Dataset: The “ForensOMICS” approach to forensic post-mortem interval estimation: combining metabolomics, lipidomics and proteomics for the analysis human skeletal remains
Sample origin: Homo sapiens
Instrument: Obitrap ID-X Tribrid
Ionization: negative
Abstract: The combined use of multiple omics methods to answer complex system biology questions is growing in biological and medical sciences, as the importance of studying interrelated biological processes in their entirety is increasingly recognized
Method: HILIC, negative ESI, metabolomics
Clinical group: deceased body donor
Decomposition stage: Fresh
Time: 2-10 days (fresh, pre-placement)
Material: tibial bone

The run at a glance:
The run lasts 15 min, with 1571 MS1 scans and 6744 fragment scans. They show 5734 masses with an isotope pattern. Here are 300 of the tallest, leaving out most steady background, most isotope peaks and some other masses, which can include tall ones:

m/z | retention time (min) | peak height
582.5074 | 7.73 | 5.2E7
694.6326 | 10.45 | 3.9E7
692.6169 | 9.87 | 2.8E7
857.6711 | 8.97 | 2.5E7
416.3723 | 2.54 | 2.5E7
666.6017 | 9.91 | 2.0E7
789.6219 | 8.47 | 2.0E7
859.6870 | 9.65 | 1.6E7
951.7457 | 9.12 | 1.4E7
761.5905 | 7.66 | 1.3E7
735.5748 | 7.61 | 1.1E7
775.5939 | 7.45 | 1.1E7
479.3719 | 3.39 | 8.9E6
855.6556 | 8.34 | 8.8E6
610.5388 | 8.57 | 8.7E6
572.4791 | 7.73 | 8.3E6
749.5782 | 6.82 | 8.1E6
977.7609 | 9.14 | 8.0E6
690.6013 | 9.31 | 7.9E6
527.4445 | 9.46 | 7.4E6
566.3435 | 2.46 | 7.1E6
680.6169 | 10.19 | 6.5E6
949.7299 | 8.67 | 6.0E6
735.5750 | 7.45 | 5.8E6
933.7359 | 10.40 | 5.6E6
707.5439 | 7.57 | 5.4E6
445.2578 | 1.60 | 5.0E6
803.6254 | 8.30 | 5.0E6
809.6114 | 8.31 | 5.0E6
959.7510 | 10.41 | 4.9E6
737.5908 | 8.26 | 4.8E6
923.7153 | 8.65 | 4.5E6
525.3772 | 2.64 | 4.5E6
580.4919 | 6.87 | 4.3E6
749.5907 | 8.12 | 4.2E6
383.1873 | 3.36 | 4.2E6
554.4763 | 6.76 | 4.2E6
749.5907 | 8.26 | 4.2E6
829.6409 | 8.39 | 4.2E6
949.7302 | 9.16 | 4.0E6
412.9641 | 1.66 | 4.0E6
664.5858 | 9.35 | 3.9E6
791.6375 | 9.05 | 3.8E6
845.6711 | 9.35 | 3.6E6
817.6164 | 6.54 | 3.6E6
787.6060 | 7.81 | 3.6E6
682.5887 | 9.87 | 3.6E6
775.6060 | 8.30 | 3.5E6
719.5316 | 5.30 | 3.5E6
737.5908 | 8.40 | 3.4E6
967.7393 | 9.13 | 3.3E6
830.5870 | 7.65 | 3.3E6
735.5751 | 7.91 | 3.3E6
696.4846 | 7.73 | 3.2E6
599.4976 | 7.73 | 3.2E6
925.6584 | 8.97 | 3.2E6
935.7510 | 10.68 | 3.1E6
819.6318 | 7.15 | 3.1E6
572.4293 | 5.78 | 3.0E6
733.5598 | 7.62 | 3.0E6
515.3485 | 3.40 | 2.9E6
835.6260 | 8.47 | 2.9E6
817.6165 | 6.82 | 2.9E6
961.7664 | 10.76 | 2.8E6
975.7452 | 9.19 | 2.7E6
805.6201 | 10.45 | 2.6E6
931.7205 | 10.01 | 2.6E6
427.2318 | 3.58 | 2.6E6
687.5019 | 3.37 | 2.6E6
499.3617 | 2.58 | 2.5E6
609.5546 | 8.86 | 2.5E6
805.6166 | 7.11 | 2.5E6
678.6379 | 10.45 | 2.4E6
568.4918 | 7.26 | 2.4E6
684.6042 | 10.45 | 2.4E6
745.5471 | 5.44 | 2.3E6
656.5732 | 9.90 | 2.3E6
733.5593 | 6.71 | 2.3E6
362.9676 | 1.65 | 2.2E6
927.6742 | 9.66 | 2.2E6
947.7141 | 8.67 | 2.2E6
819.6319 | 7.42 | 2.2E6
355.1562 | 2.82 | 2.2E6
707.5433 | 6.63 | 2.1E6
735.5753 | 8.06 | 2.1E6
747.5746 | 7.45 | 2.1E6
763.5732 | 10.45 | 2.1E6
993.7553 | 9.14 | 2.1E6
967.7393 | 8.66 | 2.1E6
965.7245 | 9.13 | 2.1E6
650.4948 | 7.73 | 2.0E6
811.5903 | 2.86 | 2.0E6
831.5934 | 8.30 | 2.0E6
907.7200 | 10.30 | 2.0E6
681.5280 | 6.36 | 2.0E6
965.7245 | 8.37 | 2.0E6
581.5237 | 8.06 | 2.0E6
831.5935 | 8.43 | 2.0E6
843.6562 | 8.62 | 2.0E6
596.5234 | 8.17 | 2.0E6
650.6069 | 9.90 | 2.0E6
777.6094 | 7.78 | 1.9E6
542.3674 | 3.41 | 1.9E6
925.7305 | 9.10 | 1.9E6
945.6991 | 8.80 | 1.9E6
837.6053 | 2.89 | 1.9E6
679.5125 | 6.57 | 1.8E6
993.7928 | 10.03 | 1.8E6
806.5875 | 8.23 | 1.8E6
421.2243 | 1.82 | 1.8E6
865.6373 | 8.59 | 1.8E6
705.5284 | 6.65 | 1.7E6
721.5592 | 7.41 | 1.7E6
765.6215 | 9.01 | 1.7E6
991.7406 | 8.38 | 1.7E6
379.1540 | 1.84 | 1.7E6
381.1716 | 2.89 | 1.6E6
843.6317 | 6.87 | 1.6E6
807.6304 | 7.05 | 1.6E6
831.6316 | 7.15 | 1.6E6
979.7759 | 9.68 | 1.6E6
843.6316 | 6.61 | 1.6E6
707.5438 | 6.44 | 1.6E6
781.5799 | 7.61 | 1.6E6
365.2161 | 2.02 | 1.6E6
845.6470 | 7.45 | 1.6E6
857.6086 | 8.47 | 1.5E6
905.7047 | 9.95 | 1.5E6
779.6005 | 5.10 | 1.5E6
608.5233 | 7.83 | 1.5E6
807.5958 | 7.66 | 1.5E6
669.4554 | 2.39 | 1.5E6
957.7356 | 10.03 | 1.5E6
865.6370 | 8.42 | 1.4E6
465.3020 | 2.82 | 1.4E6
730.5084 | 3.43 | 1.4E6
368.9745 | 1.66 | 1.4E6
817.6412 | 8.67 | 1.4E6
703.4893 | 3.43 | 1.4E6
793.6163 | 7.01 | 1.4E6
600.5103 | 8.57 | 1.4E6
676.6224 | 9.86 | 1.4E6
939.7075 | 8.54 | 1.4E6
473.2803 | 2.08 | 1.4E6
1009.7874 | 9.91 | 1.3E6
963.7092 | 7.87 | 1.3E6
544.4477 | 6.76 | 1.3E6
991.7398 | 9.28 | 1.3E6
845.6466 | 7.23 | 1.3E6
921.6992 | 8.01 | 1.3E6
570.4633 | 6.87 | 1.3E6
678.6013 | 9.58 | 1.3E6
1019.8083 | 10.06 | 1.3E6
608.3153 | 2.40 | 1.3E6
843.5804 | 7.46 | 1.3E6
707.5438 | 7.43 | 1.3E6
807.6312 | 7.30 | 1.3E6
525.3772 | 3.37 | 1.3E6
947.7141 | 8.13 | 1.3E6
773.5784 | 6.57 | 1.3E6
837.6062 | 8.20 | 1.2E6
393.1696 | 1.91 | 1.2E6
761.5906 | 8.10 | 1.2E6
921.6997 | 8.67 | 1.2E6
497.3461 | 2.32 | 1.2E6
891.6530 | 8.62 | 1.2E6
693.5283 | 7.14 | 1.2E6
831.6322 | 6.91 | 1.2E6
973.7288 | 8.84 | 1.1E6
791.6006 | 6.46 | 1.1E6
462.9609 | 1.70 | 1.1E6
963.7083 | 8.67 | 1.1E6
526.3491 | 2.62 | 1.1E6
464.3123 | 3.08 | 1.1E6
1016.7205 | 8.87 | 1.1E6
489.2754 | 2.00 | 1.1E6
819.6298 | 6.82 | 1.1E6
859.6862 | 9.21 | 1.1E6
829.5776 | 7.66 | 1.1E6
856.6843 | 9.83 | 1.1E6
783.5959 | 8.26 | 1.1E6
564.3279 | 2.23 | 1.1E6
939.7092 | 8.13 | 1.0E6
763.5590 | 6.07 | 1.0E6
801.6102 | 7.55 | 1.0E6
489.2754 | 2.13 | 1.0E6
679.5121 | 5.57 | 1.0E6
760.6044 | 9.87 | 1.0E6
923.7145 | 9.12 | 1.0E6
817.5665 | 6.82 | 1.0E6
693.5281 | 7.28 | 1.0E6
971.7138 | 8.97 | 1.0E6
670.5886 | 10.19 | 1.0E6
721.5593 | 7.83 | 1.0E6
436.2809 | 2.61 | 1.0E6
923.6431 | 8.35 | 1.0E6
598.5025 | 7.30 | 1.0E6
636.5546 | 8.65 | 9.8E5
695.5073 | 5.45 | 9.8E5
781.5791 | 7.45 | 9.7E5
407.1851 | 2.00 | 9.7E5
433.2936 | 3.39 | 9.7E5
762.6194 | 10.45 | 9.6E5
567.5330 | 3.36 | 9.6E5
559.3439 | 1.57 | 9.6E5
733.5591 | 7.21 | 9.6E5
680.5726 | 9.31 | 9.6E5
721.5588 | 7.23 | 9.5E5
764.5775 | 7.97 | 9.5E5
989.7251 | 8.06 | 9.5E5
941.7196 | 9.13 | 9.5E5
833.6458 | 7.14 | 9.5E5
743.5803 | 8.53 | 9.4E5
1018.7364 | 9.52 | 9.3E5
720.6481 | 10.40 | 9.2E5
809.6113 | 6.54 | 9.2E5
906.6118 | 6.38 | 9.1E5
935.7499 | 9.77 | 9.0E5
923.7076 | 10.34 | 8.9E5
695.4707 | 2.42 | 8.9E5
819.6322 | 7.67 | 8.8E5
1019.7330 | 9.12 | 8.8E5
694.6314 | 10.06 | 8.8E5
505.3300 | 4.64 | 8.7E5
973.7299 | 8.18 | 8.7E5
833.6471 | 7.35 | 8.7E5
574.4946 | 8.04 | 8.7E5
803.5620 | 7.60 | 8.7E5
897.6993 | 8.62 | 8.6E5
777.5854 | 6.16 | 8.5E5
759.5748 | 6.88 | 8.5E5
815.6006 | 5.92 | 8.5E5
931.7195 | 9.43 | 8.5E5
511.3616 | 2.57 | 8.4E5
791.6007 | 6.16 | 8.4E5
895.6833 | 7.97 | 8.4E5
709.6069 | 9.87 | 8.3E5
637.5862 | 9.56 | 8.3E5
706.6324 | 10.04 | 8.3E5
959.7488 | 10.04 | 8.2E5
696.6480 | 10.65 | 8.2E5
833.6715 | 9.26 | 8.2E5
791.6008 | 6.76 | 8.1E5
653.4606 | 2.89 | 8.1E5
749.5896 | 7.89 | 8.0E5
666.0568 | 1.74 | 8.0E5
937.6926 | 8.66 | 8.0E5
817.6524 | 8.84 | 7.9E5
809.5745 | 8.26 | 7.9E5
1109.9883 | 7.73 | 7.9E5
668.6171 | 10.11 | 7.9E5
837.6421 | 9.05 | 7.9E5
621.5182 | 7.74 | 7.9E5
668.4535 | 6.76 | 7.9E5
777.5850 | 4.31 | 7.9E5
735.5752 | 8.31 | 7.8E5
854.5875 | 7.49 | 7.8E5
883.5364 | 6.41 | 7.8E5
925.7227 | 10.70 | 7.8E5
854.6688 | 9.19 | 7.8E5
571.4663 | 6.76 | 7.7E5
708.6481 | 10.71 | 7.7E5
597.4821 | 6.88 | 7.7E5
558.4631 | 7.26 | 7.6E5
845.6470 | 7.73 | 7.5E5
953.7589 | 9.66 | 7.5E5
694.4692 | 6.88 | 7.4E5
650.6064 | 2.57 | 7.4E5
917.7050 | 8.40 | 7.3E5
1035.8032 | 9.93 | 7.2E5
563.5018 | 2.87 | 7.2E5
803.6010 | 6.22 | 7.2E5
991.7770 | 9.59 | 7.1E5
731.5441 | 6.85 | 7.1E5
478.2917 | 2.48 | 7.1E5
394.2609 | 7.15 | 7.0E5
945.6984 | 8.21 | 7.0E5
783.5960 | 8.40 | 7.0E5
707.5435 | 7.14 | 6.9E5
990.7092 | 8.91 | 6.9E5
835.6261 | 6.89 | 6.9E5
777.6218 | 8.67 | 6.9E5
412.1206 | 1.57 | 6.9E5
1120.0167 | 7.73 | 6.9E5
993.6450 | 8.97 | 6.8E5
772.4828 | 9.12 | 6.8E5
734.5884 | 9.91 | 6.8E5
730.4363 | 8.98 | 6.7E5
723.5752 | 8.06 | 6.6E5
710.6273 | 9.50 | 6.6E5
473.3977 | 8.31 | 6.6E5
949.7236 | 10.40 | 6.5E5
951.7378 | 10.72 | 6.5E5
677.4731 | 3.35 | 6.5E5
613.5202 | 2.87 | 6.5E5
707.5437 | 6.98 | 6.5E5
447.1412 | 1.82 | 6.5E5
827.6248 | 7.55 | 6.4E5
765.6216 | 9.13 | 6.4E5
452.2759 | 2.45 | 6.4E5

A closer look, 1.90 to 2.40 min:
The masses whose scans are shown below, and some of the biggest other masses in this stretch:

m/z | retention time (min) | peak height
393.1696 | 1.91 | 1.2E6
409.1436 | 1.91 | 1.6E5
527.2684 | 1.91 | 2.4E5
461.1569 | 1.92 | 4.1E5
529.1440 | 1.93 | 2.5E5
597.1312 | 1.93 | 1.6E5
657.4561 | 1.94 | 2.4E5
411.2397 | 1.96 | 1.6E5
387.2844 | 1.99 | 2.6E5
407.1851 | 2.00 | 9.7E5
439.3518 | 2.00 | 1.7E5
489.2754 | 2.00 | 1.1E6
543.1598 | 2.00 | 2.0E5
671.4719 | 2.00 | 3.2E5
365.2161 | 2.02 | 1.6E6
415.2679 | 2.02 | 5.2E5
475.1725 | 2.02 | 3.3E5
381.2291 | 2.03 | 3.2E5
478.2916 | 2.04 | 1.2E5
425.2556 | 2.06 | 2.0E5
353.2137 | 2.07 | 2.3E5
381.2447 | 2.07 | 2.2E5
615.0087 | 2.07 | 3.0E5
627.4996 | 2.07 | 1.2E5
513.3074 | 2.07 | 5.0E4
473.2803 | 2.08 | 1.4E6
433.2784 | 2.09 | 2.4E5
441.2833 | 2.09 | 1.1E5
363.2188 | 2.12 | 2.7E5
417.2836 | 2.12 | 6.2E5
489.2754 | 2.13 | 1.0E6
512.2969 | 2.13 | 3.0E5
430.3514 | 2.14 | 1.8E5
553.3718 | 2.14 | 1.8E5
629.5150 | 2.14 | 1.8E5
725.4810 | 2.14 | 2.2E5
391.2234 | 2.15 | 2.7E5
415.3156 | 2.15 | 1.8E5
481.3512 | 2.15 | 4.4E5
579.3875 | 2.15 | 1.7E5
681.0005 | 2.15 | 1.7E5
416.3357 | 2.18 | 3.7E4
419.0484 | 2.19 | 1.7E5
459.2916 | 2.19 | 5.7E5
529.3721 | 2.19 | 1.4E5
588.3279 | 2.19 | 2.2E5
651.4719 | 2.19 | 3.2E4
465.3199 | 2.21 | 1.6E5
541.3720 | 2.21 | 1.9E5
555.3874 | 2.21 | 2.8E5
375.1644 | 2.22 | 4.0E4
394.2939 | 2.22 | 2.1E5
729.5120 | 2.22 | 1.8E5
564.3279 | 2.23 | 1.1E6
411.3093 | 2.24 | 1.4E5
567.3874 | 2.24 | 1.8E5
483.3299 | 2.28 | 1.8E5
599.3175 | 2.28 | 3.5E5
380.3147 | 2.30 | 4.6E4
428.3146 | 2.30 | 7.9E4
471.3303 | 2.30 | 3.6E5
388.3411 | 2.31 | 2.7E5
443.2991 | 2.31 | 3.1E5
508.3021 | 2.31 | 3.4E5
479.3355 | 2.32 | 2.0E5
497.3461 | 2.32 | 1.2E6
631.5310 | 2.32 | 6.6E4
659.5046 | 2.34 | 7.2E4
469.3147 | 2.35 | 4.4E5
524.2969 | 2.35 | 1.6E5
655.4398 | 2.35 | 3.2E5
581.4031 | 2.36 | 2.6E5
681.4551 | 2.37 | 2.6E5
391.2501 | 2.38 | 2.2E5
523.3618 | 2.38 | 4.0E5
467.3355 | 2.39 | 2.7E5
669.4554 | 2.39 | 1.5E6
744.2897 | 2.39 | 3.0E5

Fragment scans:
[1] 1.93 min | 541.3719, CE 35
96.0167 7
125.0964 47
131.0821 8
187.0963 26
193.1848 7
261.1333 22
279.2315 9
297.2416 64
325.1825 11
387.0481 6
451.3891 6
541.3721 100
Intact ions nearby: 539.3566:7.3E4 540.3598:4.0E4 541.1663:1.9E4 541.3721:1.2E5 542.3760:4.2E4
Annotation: Ion formula C30H53O8-; adduct and structure open. (p = 1.00).
Peak formulas, by exact mass:
- m/z 125.0964 C8H13O-
- m/z 187.0963 C9H15O4-
- m/z 261.1333 C12H21O6-
- m/z 279.2315 C18H31O2-
- m/z 297.2416 C18H33O3-
- m/z 325.1825 C14H29O8-
- m/z 541.3721 C30H53O8- precursor

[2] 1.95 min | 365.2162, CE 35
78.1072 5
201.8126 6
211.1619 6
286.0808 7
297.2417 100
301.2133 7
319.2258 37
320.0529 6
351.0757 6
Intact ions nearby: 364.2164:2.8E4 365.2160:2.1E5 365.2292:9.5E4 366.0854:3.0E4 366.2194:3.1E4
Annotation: Ranked ion formulas (unconfirmed): C21H33O3S-, score 0.52. Assuming C21H33O3S-: peaks explained: 319.2258 C20H31O3-, 301.2133 C20H29O2-. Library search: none.

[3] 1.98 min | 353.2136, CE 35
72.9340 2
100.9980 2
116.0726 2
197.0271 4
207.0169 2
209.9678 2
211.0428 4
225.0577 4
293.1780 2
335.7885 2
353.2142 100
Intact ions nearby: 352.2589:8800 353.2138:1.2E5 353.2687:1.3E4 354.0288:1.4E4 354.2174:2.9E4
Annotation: Best ion formula, uncertain: C20H33O3S-. This scan alone may not settle the call.

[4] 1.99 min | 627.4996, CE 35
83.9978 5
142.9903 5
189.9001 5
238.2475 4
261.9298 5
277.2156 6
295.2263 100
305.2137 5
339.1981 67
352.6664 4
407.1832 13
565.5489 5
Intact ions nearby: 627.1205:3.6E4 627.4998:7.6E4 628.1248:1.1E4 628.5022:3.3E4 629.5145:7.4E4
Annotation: Ranked ion formulas (unconfirmed): C40H67O5-, score 0.72. Top candidate: [M-H]- of C40H68O5. Assuming C40H67O5-: assigned ions: 339.1981 C22H27O3-, 305.2137 C19H29O3-, 295.2263 C18H31O3-, 277.2156 C18H29O2-. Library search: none.

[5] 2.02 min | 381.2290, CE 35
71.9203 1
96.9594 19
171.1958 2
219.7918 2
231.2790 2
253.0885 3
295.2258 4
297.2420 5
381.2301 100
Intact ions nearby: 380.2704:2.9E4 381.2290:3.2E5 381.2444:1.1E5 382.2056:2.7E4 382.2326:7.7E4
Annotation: Neutral losses: C3H2O3 to 295.2258. Ranked ion formulas (unconfirmed): C18H37O6S-, score 0.27. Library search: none.

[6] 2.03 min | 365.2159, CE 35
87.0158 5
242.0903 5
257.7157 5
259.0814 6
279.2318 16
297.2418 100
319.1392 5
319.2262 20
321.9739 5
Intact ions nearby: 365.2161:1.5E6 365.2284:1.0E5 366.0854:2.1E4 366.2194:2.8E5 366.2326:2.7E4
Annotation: Ranked ion formulas (unconfirmed): C21H33O3S-, score 0.12. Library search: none.

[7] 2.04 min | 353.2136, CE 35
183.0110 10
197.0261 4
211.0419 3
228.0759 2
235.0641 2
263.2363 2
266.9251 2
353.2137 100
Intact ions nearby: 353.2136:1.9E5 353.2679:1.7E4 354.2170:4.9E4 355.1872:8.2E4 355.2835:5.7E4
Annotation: Best ion formula, uncertain: C20H33O3S-. This scan alone may not settle the call. (p = 0.69).
Possible structures for C20H34O3S [M-H]- (probability):
- 4-dodecan-4-yl-2,5-dimethylbenzenesulfonic acid, CCCCCCCCC(CCC)c1cc(C)c(S(=O)(=O)O)cc1C, p=5%
- 5-dodecan-5-yl-2,4-dimethylbenzenesulfonic acid, CCCCCCCC(CCCC)c1cc(S(=O)(=O)O)c(C)cc1C, p=4%
- 4-tetradecylbenzenesulfonic acid, CCCCCCCCCCCCCCc1ccc(S(=O)(=O)O)cc1, p=3%
- none of these, p=88%
Peak formulas, by exact mass:
- m/z 183.0110 C8H7O3S-
- m/z 197.0261 C9H9O3S-
- m/z 211.0419 C10H11O3S-
- m/z 263.2363 C18H31O- loss of C2H2O2S
- m/z 353.2137 C20H33O3S- precursor

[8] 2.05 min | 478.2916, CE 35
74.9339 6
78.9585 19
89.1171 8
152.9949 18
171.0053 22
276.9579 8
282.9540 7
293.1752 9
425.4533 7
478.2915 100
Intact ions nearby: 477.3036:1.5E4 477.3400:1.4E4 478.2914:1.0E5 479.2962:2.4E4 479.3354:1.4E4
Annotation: Best ion formula, uncertain: C23H45NO7P-. (p = 0.52).
Possible structures for C23H46NO7P [M-H]- (probability):
- GP-NAE 18:1, CCCCCCCCC=CCCCCCCCC(=O)NCCOP(=O)(O)OCC(O)CO, p=44%
- none of these, p=56%
Peak formulas, by exact mass:
- m/z 78.9585 O3P-
- m/z 152.9949 C3H6O5P-
- m/z 171.0053 C3H8O6P-
- m/z 478.2915 C23H45NO7P- precursor

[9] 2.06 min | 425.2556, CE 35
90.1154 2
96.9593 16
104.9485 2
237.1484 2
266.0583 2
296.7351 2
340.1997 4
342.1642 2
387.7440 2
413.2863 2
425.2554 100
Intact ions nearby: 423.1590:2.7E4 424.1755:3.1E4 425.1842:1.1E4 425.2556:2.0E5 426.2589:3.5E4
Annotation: Best ion formula, uncertain: C20H41O7S-. This scan alone may not settle the call.

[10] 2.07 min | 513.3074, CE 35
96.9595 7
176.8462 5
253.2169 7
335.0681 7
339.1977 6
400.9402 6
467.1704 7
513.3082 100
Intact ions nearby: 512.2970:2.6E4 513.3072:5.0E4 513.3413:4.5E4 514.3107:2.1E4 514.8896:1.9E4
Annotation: Best ion formula, uncertain: C23H47NO9P-. What was isolated is the M+1 isotope of that ion.

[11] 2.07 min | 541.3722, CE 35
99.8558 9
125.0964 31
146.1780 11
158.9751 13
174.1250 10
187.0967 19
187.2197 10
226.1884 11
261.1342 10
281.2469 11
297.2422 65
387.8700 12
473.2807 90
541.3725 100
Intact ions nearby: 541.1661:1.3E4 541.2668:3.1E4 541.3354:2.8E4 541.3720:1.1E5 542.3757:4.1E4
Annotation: Ion formula C30H53O8-; adduct and structure open. This scan alone may not settle the call.

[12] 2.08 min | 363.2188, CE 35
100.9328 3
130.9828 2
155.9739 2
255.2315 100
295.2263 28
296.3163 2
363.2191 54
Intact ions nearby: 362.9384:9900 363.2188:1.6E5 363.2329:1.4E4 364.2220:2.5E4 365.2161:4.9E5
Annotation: Best ion formula, uncertain: C18H35O5S-. This scan alone may not settle the call. (p = 0.70).
Possible structures for C18H36O5S [M-H]- (probability):
- 2-hexadecanoyloxyethanesulfonic acid, CCCCCCCCCCCCCCCC(=O)OCCS(=O)(=O)O, p=22%
- C=C(OCC(CCCCCCCCCC)OS(=O)(=O)O)C(C)(C)C, p=5%
- 1-hydroxyethylsulfonyl hexadecanoate, CCCCCCCCCCCCCCCC(=O)OS(=O)(=O)C(C)O, p=4%
- none of these, p=69%
Peak formulas, by exact mass:
- m/z 255.2315 C16H31O2-
- m/z 295.2263 C18H31O3-
- m/z 363.2191 C18H35O5S- precursor

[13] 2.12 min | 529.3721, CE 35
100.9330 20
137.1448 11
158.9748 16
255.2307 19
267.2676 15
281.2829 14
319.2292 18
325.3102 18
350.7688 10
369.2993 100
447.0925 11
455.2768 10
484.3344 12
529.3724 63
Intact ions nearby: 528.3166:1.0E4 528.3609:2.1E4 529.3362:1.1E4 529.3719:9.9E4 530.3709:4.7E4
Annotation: Likely formula C29H54O8 ([M-H]-, ion C29H53O8-). This scan alone may not settle the call. (p = 0.92).
Peak formulas, by exact mass:
- m/z 255.2307 C16H31O2-
- m/z 267.2676 C18H35O-
- m/z 281.2829 C19H37O-
- m/z 325.3102 C21H41O2-
- m/z 369.2993 C22H41O4-
- m/z 529.3724 C29H53O8- precursor

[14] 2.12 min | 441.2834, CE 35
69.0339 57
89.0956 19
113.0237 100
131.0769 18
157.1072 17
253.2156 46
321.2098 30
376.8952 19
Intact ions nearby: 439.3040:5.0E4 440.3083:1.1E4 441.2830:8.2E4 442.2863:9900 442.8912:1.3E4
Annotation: Ion formula C28H41O2S-; adduct and structure open. This ion alone may not settle the call. Much of the strong signal is not assigned to this ion.

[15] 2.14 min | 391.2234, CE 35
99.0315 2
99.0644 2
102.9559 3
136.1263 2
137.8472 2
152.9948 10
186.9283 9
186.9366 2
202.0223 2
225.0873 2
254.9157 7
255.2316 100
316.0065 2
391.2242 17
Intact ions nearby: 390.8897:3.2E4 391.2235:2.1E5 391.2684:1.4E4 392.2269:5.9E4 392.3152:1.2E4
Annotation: Best ion formula, uncertain: C19H36O6P-. (p = 0.59).
Possible structures for C19H37O6P [M-H]- (probability):
- CPA(16:0/0:0), CCCCCCCCCCCCCCCC(=O)OCC1COP(=O)(O)O1, p=49%
- none of these, p=51%
Peak formulas, by exact mass:
- m/z 152.9948 C3H6O5P-
- m/z 255.2316 C16H31O2-
- m/z 391.2242 C19H36O6P- precursor

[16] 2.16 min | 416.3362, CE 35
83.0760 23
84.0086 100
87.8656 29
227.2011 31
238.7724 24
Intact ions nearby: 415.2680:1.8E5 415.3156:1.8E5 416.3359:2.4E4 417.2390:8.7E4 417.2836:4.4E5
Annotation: Ranked ion formulas (unconfirmed): C23H46NO5-, score 0.23. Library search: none. The spectrum may be mixed.

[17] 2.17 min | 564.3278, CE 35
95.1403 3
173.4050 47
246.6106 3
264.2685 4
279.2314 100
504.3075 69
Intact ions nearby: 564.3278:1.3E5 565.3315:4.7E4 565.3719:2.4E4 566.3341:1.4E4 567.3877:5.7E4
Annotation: Likely the lipid LPC 18:2 (C26H50NO7P, [M+HCOO]-). (p = 0.72).
Peak formulas, by exact mass:
- m/z 264.2685 C18H34N-
- m/z 279.2314 C18H31O2-
- m/z 504.3075 C25H47NO7P- loss of C2H4O2

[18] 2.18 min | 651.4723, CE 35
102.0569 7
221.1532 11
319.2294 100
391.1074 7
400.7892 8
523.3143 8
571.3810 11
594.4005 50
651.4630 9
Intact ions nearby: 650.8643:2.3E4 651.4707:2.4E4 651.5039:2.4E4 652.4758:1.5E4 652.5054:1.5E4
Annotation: A weak lead: SM 27:0;O2, C32H67N2O6P, [M+HCOO]-. This scan alone may not settle the call. (p = 0.69) The spectrum may be mixed.
Peak formulas, by exact mass:
- m/z 102.0569 C4H8NO2-
- m/z 221.1532 C14H21O2-
- m/z 523.3143 C24H48N2O8P-
- m/z 571.3810 C30H56N2O6P-
- m/z 651.4630 C33H68N2O8P- precursor

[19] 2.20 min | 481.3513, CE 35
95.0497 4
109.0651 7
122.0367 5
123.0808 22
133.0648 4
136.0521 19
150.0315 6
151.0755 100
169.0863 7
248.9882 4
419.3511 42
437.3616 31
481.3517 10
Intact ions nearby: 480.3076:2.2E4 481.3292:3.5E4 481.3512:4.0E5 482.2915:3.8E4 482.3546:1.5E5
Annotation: Likely formula C28H50O6 ([M-H]-, ion C28H49O6-). (p = 0.73).
Peak formulas, by exact mass:
- m/z 109.0651 C7H9O-
- m/z 123.0808 C8H11O-
- m/z 151.0755 C9H11O2-
- m/z 169.0863 C9H13O3-
- m/z 419.3511 C27H47O3- loss of CH2O3
- m/z 437.3616 C27H49O4- loss of CO2
- m/z 481.3517 C28H49O6- precursor

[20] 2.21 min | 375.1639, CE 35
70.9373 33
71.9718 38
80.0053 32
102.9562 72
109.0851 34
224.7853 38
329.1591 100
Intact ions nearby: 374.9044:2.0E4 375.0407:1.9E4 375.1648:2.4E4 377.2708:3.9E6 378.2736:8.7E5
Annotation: Best ion formula, uncertain: C17H27O9-. This scan alone may not settle the call. Much of the strong signal is not assigned to this ion. The spectrum may be mixed.

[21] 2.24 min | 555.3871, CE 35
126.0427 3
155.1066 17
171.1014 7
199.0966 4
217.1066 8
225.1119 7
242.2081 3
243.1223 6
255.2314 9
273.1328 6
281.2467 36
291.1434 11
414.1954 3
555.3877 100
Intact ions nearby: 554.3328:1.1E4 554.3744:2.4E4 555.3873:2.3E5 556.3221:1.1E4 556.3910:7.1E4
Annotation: Best ion formula, uncertain: C31H55O8-.
Peak formulas, by exact mass:
- m/z 155.1066 C9H15O2-
- m/z 171.1014 C9H15O3-
- m/z 199.0966 C10H15O4-
- m/z 217.1066 C10H17O5-
- m/z 225.1119 C12H17O4-
- m/z 243.1223 C12H19O5-
- m/z 255.2314 C16H31O2-
- m/z 273.1328 C13H21O6-
- m/z 281.2467 C18H33O2-
- m/z 291.1434 C13H23O7-
- m/z 555.3877 C31H55O8- precursor

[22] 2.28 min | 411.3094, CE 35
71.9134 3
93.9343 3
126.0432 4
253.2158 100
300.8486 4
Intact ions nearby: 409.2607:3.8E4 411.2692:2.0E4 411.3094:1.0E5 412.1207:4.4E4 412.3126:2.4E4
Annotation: Best ion formula, uncertain: C24H43O5-. (p = 0.64).
Peak formulas, by exact mass:
- m/z 253.2158 C16H29O2-

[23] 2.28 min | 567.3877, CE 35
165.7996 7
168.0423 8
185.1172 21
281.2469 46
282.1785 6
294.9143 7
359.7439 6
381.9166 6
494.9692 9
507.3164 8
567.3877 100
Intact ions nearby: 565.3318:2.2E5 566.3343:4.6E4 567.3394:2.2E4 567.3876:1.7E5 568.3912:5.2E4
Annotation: Likely formula C32H56O8 ([M-H]-, ion C32H55O8-). This scan alone may not settle the call. (p = 0.92).
Peak formulas, by exact mass:
- m/z 185.1172 C10H17O3-
- m/z 281.2469 C18H33O2-
- m/z 567.3877 C32H55O8- precursor

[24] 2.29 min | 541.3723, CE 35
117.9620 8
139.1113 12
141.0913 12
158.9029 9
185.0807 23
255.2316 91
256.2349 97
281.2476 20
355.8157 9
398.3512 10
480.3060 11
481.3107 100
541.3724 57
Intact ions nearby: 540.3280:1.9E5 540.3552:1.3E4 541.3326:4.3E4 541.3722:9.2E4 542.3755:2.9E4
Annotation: Ion formula C30H53O8-; adduct and structure open. This scan alone may not settle the call. (p = 0.97).
Peak formulas, by exact mass:
- m/z 139.1113 C9H15O-
- m/z 141.0913 C8H13O2-
- m/z 185.0807 C9H13O4-
- m/z 255.2316 C16H31O2-
- m/z 281.2476 C18H33O2-
- m/z 481.3107 C27H45O7- loss of C3H8O
- m/z 541.3724 C30H53O8- precursor

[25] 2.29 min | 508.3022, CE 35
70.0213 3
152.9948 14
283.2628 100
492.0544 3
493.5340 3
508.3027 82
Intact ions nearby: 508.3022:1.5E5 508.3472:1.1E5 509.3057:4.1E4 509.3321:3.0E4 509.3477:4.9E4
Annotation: Best ion formula, uncertain: C24H47NO8P-. (p = 0.72).
Possible structures for C24H48NO8P [M-H]- (probability):
- CCCCCCCCCCCCCCCCCC(=O)OCC(COP(=O)(O)OCCN)OC=O, p=9%
- CCCCCCCCCCCCCCCCCC(=O)OC(COC=O)COP(=O)(O)OCCN, p=4%
- none of these, p=87%
Peak formulas, by exact mass:
- m/z 152.9948 C3H6O5P-
- m/z 283.2628 C18H35O2-
- m/z 508.3027 C24H47NO8P- precursor

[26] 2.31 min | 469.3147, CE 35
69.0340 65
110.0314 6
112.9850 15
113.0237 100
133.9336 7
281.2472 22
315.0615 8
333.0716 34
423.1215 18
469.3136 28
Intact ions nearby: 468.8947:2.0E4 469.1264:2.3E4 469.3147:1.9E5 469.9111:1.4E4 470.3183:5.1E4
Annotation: Best ion formula, uncertain: C26H45O7-.
Peak formulas, by exact mass:
- m/z 69.0340 C4H5O-
- m/z 113.0237 C5H5O3-
- m/z 281.2472 C18H33O2-
- m/z 469.3136 C26H45O7- precursor

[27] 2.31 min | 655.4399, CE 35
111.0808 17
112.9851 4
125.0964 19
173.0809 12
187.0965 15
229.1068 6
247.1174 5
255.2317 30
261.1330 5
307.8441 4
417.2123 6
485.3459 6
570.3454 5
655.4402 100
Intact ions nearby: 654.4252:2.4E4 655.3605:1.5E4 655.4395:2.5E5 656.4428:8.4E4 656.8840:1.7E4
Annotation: Best ion formula, uncertain: C36H63O10-.
Peak formulas, by exact mass:
- m/z 111.0808 C7H11O-
- m/z 125.0964 C8H13O-
- m/z 173.0809 C8H13O4-
- m/z 187.0965 C9H15O4-
- m/z 229.1068 C11H17O5-
- m/z 247.1174 C11H19O6-
- m/z 255.2317 C16H31O2-
- m/z 261.1330 C12H21O6-
- m/z 417.2123 C20H33O9-
- m/z 485.3459 C27H49O7-
- m/z 655.4402 C36H63O10- precursor

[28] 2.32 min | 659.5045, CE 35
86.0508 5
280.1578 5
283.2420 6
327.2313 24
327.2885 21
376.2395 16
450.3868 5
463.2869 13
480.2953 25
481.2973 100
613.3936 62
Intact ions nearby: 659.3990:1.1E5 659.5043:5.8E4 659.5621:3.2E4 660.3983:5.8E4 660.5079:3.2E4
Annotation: Best ion formula, uncertain: C36H72N2O6P-. Much of the strong signal is not assigned to this ion. The spectrum may be mixed.

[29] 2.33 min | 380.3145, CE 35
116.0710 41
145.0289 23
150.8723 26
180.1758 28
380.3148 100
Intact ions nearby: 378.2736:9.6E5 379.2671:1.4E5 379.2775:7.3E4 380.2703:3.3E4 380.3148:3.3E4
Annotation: Likely formula C23H43NO3 ([M-H]-, ion C23H42NO3-). This scan alone may not settle the call. (p = 0.90).
Peak formulas, by exact mass:
- m/z 116.0710 C5H10NO2-
- m/z 180.1758 C12H22N-
- m/z 380.3148 C23H42NO3- precursor

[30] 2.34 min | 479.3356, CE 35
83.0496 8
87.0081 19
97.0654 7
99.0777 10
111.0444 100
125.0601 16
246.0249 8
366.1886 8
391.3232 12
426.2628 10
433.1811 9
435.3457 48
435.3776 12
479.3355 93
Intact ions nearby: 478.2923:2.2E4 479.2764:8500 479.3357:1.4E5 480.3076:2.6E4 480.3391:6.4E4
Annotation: Best ion formula, uncertain: C28H47O6-. This scan alone may not settle the call. (p = 0.83).
Peak formulas, by exact mass:
- m/z 83.0496 C5H7O-
- m/z 87.0081 C3H3O3-
- m/z 97.0654 C6H9O-
- m/z 111.0444 C6H7O2-
- m/z 125.0601 C7H9O2-
- m/z 391.3232 C25H43O3- loss of C3H4O3
- m/z 435.3457 C27H47O4- loss of CO2
- m/z 479.3355 C28H47O6- precursor

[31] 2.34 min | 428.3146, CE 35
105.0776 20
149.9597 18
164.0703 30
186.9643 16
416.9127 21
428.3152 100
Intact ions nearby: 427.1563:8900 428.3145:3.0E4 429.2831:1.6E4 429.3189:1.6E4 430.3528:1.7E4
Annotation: Ion formula C27H42NO3-; adduct and structure open. This scan alone may not settle the call.

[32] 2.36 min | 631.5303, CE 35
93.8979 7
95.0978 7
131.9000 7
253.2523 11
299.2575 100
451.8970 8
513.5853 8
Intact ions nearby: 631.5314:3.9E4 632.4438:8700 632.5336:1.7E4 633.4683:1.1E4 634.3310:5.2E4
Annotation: Ranked ion formulas (unconfirmed): C40H71O5-, score 0.43. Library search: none.

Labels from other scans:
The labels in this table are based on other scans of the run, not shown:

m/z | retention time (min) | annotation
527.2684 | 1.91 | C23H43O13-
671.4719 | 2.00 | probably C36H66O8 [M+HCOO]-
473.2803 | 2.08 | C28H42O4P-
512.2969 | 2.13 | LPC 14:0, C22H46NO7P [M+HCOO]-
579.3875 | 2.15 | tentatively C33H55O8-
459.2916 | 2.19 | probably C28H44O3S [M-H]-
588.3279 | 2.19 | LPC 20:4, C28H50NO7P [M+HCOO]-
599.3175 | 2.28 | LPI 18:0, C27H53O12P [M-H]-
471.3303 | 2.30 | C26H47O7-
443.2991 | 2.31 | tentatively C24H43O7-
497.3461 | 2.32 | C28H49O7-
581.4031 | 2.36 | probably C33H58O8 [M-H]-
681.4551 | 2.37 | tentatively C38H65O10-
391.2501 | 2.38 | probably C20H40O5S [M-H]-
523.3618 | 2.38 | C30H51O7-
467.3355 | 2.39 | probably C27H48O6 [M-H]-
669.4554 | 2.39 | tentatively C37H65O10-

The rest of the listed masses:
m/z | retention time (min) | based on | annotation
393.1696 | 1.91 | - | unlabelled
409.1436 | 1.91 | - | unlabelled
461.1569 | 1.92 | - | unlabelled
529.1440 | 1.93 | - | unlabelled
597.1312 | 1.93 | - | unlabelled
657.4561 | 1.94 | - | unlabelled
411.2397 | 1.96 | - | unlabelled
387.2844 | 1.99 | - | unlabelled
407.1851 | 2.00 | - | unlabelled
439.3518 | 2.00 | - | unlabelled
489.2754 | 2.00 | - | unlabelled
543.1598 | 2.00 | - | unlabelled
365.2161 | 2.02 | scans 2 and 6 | unlabelled
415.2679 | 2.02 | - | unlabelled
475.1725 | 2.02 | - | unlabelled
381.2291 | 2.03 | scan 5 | unlabelled
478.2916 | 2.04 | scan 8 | tentatively C23H45NO7P-
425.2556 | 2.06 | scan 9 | tentatively C20H41O7S-
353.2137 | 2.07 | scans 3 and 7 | tentatively C20H33O3S-
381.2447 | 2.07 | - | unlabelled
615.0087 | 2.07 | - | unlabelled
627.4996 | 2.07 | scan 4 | unlabelled
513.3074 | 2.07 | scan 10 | perhaps an isotope peak of C23H47NO9P-
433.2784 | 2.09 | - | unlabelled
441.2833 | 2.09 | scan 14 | probably C28H41O2S- (the spectrum may be mixed)
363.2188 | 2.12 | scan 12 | tentatively C18H35O5S-
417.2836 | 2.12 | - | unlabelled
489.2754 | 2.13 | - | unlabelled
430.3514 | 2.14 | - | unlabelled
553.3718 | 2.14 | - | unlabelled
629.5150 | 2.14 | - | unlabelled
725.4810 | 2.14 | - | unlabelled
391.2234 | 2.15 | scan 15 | tentatively C19H36O6P-
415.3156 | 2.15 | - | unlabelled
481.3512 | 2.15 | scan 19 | probably C28H50O6 [M-H]-
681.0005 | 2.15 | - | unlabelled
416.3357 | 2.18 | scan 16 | unlabelled
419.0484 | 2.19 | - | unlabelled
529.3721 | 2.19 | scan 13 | probably C29H54O8 [M-H]-
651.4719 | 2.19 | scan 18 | tentatively SM 27:0;O2, C32H67N2O6P [M+HCOO]- (the spectrum may be mixed)
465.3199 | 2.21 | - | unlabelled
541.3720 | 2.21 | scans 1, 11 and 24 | C30H53O8-
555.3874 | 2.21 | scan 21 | tentatively C31H55O8-
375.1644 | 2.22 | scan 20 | tentatively C17H27O9- (the spectrum may be mixed)
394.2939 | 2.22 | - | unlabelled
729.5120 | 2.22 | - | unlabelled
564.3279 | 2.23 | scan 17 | likely LPC 18:2, C26H50NO7P [M+HCOO]-
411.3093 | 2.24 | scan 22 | tentatively C24H43O5-
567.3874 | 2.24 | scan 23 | probably C32H56O8 [M-H]-
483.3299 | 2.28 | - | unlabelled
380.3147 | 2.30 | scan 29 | probably C23H43NO3 [M-H]-
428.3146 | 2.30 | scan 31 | probably C27H42NO3-
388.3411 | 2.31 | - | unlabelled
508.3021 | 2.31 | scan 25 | tentatively C24H47NO8P-
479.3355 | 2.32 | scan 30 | tentatively C28H47O6-
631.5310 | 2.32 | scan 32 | unlabelled
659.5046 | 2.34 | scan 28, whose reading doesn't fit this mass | unlabelled
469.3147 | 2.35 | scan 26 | tentatively C26H45O7-
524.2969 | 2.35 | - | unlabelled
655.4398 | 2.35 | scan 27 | tentatively C36H63O10-
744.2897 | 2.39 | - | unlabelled